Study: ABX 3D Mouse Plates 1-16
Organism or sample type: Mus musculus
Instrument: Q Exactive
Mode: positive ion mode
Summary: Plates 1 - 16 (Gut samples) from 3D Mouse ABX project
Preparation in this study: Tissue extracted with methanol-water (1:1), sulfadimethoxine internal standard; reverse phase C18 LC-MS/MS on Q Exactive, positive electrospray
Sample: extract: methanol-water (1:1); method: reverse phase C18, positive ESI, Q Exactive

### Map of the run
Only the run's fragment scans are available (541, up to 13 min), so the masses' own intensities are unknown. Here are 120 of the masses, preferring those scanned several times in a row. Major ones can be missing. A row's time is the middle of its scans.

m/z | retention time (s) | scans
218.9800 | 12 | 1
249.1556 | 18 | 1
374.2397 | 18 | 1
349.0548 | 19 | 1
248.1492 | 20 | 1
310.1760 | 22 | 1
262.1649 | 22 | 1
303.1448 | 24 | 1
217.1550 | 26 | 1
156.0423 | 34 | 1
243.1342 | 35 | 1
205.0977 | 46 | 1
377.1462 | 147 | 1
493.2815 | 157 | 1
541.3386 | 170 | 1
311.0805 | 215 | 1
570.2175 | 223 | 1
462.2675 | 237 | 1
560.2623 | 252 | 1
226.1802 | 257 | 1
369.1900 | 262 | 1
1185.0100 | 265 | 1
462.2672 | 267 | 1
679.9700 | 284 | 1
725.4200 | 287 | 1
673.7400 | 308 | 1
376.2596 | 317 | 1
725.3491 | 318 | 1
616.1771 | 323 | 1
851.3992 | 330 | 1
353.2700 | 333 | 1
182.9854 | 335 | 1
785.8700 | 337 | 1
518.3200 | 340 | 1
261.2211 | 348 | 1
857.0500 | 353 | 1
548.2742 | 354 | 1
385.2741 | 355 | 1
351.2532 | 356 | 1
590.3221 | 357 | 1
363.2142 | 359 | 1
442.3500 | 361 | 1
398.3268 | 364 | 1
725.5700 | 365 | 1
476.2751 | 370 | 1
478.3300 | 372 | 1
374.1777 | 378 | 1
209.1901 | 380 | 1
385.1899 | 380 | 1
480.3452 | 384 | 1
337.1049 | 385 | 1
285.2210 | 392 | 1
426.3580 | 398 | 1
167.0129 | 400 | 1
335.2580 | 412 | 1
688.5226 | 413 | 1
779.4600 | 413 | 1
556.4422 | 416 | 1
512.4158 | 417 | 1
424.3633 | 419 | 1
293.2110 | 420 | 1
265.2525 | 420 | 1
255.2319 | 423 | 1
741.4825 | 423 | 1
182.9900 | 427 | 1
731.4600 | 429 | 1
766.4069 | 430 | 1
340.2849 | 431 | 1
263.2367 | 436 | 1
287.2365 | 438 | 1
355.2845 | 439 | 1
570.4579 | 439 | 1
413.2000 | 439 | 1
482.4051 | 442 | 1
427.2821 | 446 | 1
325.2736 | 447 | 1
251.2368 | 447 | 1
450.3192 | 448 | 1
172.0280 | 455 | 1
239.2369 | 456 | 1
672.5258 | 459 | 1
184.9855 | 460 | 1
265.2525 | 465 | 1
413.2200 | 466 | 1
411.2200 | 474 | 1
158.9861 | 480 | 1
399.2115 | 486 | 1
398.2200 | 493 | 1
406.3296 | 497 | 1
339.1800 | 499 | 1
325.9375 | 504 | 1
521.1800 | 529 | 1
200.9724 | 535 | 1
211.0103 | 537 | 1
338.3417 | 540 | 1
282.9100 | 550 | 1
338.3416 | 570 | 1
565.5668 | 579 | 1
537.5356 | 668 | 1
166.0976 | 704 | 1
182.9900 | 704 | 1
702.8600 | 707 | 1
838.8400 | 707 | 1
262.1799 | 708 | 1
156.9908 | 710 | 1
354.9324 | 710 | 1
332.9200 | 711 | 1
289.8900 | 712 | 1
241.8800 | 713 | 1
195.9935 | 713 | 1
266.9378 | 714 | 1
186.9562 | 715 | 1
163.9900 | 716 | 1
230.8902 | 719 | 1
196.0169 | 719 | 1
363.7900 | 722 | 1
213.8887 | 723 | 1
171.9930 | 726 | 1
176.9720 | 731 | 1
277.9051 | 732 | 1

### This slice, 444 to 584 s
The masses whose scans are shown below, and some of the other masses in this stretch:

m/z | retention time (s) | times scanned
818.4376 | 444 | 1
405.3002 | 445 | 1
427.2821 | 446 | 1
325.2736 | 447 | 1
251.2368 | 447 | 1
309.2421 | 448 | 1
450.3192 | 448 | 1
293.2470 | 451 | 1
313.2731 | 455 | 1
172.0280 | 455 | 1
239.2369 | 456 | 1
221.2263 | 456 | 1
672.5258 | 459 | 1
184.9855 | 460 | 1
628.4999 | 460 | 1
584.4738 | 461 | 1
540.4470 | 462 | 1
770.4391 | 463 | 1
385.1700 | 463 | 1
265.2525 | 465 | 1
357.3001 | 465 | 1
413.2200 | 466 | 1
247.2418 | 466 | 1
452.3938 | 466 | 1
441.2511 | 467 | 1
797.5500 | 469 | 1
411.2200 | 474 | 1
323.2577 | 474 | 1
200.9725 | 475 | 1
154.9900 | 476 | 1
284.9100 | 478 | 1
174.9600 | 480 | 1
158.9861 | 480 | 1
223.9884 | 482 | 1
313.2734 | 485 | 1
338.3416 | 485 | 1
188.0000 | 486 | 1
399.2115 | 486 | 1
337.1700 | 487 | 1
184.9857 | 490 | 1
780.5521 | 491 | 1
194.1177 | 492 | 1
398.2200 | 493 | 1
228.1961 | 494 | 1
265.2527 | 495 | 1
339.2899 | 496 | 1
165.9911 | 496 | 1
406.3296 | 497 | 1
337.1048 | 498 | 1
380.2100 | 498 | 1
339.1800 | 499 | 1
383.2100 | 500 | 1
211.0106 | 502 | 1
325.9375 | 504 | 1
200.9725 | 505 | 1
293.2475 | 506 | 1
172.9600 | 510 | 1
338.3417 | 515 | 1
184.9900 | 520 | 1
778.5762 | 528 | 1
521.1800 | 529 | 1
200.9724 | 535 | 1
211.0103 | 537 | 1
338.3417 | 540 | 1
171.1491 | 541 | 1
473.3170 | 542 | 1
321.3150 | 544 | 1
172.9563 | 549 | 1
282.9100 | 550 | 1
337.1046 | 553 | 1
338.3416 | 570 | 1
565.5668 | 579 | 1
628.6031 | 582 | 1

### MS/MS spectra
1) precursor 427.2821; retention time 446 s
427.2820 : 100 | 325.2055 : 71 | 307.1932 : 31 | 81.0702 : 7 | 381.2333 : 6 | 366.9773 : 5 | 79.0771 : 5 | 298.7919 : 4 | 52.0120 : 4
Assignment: Composition C25H40NaO4+; not identified further. This ion alone may not settle the call.

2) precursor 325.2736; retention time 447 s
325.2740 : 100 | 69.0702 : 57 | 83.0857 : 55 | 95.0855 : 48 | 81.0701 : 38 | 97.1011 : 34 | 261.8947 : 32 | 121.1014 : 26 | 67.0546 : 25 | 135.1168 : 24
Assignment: C20H37O3+; most likely C20H38O4 as [M+H-H2O]+. No structure assigned. Likely class: Glycerolipids.
Annotated peaks: m/z 67.0546 C5H7+; m/z 69.0702 C5H9+; m/z 81.0701 C6H9+; m/z 83.0857 C6H11+; m/z 95.0855 C7H11+; m/z 97.1011 C7H13+; m/z 121.1014 C9H13+; m/z 135.1168 C10H15+; m/z 325.2740 C20H37O3+ precursor

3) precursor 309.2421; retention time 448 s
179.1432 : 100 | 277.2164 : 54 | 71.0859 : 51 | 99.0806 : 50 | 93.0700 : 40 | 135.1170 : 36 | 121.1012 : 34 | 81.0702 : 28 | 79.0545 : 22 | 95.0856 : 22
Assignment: Tentatively the lipid FA 18:3;O methyl ester (C19H32O3, [M+H]+).
Annotated peaks: m/z 71.0859 C5H11+; m/z 79.0545 C6H7+; m/z 81.0702 C6H9+; m/z 93.0700 C7H9+; m/z 95.0856 C7H11+; m/z 99.0806 C6H11O+; m/z 121.1012 C9H13+; m/z 135.1170 C10H15+; m/z 179.1432 C12H19O+; m/z 277.2164 C18H29O2+ loss of CH4O

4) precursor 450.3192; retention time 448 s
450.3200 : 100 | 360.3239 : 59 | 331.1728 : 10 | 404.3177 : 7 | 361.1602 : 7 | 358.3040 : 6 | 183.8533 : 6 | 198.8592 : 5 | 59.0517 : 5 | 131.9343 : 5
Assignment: Tentative composition C24H45NNaO5+. This scan alone may not settle the call.
Annotated peaks: m/z 360.3239 C22H43NNaO+ loss of C2H2O4; m/z 450.3200 C24H45NNaO5+ precursor

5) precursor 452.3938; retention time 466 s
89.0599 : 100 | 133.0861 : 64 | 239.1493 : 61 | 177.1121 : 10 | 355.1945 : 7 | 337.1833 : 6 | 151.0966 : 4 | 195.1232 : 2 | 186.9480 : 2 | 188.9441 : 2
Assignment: Likely CCCCCCCCCCCCCCOCCOCCOCCOCCOCCO or a close isomer (C24H50O6, [M+NH4]+). Likely class: Organooxygen compounds.
Annotated peaks: m/z 151.0966 C6H15O4+; m/z 239.1493 C10H23O6+

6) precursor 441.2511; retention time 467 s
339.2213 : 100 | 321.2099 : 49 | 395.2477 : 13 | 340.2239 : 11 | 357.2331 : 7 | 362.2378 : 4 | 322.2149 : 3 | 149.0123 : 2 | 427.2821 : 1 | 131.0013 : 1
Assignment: Ranked ion formulas (unconfirmed): C22H38N2O5P+, score 0.13. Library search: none.

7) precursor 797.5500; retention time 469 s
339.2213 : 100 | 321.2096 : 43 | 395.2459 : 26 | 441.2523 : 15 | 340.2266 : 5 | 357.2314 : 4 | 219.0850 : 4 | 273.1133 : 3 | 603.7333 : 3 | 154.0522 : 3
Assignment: Tentative composition C42H82N2NaO6S2+. This ion alone may not settle the call.
Annotated peaks: m/z 321.2096 C16H33O4S+; m/z 339.2213 C16H35O5S+

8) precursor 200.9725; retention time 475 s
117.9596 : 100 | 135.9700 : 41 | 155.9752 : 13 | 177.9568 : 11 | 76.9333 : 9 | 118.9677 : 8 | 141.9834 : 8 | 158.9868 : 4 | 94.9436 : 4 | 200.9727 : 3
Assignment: Reads as inorganic or metal-containing ion.

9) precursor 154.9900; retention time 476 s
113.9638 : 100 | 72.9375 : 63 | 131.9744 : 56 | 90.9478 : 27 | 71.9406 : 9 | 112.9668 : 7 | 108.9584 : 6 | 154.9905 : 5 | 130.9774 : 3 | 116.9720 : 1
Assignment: Reads as inorganic or metal-containing ion.

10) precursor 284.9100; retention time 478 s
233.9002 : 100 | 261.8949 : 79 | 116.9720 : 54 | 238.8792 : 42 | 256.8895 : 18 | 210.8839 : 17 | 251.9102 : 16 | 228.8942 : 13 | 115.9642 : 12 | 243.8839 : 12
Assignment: Reads as inorganic or metal-containing ion.

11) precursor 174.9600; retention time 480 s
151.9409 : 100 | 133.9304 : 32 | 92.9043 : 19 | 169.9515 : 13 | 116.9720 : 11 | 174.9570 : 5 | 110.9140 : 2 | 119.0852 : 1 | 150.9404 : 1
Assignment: Reads as inorganic or metal-containing ion.

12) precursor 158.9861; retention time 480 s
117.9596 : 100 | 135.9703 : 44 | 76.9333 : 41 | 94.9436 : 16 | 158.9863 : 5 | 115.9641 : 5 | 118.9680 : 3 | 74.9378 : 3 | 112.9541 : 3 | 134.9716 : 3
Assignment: Reads as inorganic or metal-containing ion.

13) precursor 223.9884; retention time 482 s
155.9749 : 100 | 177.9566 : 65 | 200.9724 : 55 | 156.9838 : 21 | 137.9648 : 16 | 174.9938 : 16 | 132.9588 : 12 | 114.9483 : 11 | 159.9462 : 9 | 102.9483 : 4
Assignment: Reads as inorganic or metal-containing ion.

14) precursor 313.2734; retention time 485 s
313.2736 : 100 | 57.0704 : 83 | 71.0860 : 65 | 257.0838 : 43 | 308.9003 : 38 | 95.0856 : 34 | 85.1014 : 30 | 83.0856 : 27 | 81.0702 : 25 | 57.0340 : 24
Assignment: Likely the lipid MG 16:0 (C19H38O4, [M+H-H2O]+).
Annotated peaks: m/z 57.0340 C3H5O+; m/z 57.0704 C4H9+; m/z 71.0860 C5H11+; m/z 81.0702 C6H9+; m/z 83.0856 C6H11+; m/z 85.1014 C6H13+; m/z 95.0856 C7H11+; m/z 313.2736 C19H37O3+ precursor

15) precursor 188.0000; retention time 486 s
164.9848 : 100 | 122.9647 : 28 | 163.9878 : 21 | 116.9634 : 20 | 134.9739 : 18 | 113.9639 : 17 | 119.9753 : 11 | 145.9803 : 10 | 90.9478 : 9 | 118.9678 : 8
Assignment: Reads as inorganic or metal-containing ion.

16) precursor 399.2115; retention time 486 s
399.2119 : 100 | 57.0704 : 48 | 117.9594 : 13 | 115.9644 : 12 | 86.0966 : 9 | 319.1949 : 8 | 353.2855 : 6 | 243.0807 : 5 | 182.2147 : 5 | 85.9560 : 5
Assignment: Low-mass fragments fit 86.0966 C5H12N+, 57.0704 C4H9+. Often a marker: 86.0966 (leucine or isoleucine immonium); isomers are possible. No formula scored well. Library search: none.

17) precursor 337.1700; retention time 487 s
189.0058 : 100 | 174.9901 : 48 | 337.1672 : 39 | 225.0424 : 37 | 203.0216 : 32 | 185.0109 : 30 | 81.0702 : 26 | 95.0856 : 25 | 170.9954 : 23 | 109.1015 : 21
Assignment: Low-mass fragments fit 109.1015 C8H13+, 95.0856 C7H11+, 81.0702 C6H9+. No formula scored well. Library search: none.

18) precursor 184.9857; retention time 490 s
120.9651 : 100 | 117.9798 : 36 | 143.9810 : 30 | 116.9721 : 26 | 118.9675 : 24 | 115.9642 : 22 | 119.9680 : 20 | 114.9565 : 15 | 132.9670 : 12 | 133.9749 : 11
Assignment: Reads as inorganic or metal-containing ion. This scan alone may not settle the call.

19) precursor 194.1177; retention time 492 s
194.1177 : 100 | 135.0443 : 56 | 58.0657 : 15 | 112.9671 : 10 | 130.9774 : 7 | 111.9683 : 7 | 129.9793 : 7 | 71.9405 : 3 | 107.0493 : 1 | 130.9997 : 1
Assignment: C11H16NO2+; most likely C11H16NO2 as [M]+. No structure assigned.
Chance of each structure for C11H16NO2 [M]+: 50% (4-carboxyphenyl)methyl-trimethylazanium, C[N+](C)(C)Cc1ccc(C(=O)O)cc1; 50% other
Annotated peaks: m/z 58.0657 C3H8N+; m/z 135.0443 C8H7O2+ loss of C3H9N; m/z 194.1177 C11H16NO2+ precursor

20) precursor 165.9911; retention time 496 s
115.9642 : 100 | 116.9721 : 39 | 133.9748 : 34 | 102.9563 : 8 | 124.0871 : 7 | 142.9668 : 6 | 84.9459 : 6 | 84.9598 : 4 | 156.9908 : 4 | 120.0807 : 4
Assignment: Reads as inorganic or metal-containing ion.

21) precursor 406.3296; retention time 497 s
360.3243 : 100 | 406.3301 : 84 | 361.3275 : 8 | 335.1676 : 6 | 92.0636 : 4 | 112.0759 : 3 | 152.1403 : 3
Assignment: Composition C23H45NNaO3+; not identified further. This scan alone may not settle the call.
Chance of each structure for C23H45NO3 [M+Na]+: 21% Serinolamide A, CCCCCCCCCCCCCC=CCCC(=O)N(C)C(CO)COC; 79% other
Annotated peaks: m/z 360.3243 C22H43NNaO+ loss of CH2O2; m/z 406.3301 C23H45NNaO3+ precursor

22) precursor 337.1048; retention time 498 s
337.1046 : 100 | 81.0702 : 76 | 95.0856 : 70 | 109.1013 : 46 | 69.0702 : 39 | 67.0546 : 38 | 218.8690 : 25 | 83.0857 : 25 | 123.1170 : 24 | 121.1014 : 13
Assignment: C18H18NaO5+; most likely C18H18O5 as [M+Na]+. No structure assigned.
Annotated peaks: m/z 67.0546 C5H7+; m/z 69.0702 C5H9+; m/z 81.0702 C6H9+; m/z 83.0857 C6H11+; m/z 95.0856 C7H11+; m/z 109.1013 C8H13+; m/z 121.1014 C9H13+; m/z 337.1046 C18H18NaO5+ precursor

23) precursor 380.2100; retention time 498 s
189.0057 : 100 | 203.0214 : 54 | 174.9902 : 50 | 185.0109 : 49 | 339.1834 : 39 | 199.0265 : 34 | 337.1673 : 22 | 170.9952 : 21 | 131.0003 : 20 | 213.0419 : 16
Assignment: Reads as metal adduct ion.

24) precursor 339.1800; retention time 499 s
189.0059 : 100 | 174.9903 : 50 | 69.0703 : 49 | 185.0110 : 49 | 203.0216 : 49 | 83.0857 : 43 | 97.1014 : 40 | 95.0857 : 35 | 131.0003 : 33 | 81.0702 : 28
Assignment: Tentative composition C18H27O6+. This spectrum alone may not be enough to confirm it.
Chance of each structure for C18H26O6 [M+H]+: 13% bis(3-hydroxy-2,2-dimethylpropyl) benzene-1,4-dicarboxylate, CC(C)(CO)COC(=O)c1ccc(C(=O)OCC(C)(C)CO)cc1; 9% bis(5-hydroxypentyl) benzene-1,4-dicarboxylate, O=C(OCCCCCO)c1ccc(C(=O)OCCCCCO)cc1; 78% other
Annotated peaks: m/z 69.0703 C5H9+; m/z 81.0702 C6H9+; m/z 83.0857 C6H11+; m/z 95.0857 C7H11+; m/z 97.1014 C7H13+

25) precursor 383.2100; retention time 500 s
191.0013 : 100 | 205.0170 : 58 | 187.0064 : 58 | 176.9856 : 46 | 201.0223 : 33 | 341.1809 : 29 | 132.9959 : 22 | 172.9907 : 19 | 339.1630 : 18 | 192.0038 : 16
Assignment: Ranked ion formulas (unconfirmed): C17H35O7S+, score 0.58. The first would be C17H34O7S as [M+H]+. Assuming C17H35O7S+: assigned product ions: 205.0170 C7H9O5S+, 201.0223 C8H9O4S+, 191.0013 C6H7O5S+, 187.0064 C7H7O4S+, 176.9856 C5H5O5S+, 172.9907 C6H5O4S+, 132.9959 C4H5O3S+. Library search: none.

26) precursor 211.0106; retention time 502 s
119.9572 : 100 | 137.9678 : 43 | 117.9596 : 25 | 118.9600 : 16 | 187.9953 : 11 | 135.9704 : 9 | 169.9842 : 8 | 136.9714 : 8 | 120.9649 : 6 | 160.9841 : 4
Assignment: Reads as inorganic or metal-containing ion.

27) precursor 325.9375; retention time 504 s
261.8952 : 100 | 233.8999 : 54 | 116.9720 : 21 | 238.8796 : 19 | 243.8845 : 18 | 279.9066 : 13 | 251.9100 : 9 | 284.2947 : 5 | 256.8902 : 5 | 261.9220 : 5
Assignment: Reads as inorganic or metal-containing ion.

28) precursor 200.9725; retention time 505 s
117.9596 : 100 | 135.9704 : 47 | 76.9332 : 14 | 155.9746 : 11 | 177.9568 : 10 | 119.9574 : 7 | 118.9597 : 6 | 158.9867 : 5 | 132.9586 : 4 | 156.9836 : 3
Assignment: Reads as inorganic or metal-containing ion.

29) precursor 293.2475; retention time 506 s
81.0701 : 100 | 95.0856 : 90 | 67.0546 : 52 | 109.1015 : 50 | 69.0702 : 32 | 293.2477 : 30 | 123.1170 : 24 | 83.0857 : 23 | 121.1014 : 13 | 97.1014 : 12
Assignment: Tentatively the lipid FA 18:3 methyl ester (C19H32O2, [M+H]+).
Annotated peaks: m/z 67.0546 C5H7+; m/z 69.0702 C5H9+; m/z 81.0701 C6H9+; m/z 83.0857 C6H11+; m/z 95.0856 C7H11+; m/z 97.1014 C7H13+; m/z 109.1015 C8H13+; m/z 121.1014 C9H13+; m/z 123.1170 C9H15+; m/z 293.2477 C19H33O2+ precursor

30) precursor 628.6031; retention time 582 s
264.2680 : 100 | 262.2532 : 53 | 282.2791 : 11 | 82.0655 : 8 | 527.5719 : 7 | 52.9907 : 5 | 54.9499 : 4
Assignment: ceramide; Cer 42:3;O2; C42H79NO3; [M+H-H2O]+. Only the total of carbons and double bonds is known.
Annotated peaks: m/z 82.0655 C5H8N+; m/z 262.2532 C18H32N+; m/z 264.2680 C18H34N+; m/z 282.2791 C18H36NO+

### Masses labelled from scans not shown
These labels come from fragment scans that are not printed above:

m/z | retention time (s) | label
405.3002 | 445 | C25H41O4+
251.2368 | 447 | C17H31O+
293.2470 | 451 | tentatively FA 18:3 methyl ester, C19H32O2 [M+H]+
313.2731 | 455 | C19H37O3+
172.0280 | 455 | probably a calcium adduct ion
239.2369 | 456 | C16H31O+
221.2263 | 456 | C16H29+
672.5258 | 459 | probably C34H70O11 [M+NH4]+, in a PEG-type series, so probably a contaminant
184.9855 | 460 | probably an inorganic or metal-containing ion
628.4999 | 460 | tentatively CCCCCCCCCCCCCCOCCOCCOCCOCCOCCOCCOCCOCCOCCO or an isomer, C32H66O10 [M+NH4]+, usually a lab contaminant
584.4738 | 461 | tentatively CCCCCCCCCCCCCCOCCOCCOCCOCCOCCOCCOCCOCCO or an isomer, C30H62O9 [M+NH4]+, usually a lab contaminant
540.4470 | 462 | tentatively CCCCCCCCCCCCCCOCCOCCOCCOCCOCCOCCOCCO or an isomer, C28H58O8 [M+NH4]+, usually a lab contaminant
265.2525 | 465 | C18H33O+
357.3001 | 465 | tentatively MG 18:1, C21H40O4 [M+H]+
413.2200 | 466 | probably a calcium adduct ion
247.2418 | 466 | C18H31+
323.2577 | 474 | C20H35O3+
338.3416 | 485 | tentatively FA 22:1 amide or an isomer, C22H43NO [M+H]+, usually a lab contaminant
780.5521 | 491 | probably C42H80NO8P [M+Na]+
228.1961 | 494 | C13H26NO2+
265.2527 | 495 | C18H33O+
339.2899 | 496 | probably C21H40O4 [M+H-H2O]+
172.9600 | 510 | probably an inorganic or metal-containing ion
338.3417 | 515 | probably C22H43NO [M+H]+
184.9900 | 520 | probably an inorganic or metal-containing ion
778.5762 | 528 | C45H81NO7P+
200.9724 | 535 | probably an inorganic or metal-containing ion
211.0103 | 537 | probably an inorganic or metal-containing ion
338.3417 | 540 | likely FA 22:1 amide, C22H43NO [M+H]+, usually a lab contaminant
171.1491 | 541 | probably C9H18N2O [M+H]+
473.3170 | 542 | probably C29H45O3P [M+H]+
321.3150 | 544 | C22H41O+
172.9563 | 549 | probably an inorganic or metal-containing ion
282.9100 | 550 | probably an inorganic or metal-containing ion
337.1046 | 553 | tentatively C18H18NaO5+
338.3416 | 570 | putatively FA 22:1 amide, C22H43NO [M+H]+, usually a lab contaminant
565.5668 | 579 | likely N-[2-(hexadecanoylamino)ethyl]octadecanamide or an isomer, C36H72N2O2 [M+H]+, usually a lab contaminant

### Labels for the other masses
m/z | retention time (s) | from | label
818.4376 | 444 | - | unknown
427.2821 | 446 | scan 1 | probably C25H40NaO4+
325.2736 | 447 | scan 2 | probably C20H38O4 [M+H-H2O]+
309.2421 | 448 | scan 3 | tentatively FA 18:3;O methyl ester, C19H32O3 [M+H]+
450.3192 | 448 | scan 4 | tentatively C24H45NNaO5+
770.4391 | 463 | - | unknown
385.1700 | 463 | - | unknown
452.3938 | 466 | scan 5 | likely CCCCCCCCCCCCCCOCCOCCOCCOCCOCCO or an isomer, C24H50O6 [M+NH4]+, usually a lab contaminant
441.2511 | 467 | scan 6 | unknown
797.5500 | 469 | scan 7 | tentatively C42H82N2NaO6S2+
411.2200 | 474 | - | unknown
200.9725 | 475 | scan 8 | probably an inorganic or metal-containing ion
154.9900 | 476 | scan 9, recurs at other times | probably an inorganic or metal-containing ion (perhaps background, or a peak's tail)
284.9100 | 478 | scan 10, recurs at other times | probably an inorganic or metal-containing ion (perhaps background, or a peak's tail)
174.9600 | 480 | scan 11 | probably an inorganic or metal-containing ion
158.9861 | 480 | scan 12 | probably an inorganic or metal-containing ion
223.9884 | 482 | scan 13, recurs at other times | probably an inorganic or metal-containing ion (perhaps background, or a peak's tail)
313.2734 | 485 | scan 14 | likely MG 16:0, C19H38O4 [M+H-H2O]+
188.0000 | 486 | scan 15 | probably an inorganic or metal-containing ion
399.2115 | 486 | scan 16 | unknown
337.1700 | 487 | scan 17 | unknown
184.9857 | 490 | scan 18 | probably an inorganic or metal-containing ion
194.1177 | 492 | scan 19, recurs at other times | probably C11H16NO2 [M]+ (perhaps background, or a peak's tail)
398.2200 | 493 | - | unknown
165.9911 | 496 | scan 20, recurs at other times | probably an inorganic or metal-containing ion (perhaps background, or a peak's tail)
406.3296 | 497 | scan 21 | probably C23H45NNaO3+
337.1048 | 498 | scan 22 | probably C18H18O5 [M+Na]+
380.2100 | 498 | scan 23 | probably a metal adduct ion
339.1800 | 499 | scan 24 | tentatively C18H27O6+
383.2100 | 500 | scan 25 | unknown
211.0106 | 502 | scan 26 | probably an inorganic or metal-containing ion
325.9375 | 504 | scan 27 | probably an inorganic or metal-containing ion
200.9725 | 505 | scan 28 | probably an inorganic or metal-containing ion
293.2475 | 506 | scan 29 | tentatively FA 18:3 methyl ester, C19H32O2 [M+H]+
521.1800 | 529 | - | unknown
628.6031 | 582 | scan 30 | Cer 42:3;O2, C42H79NO3 [M+H-H2O]+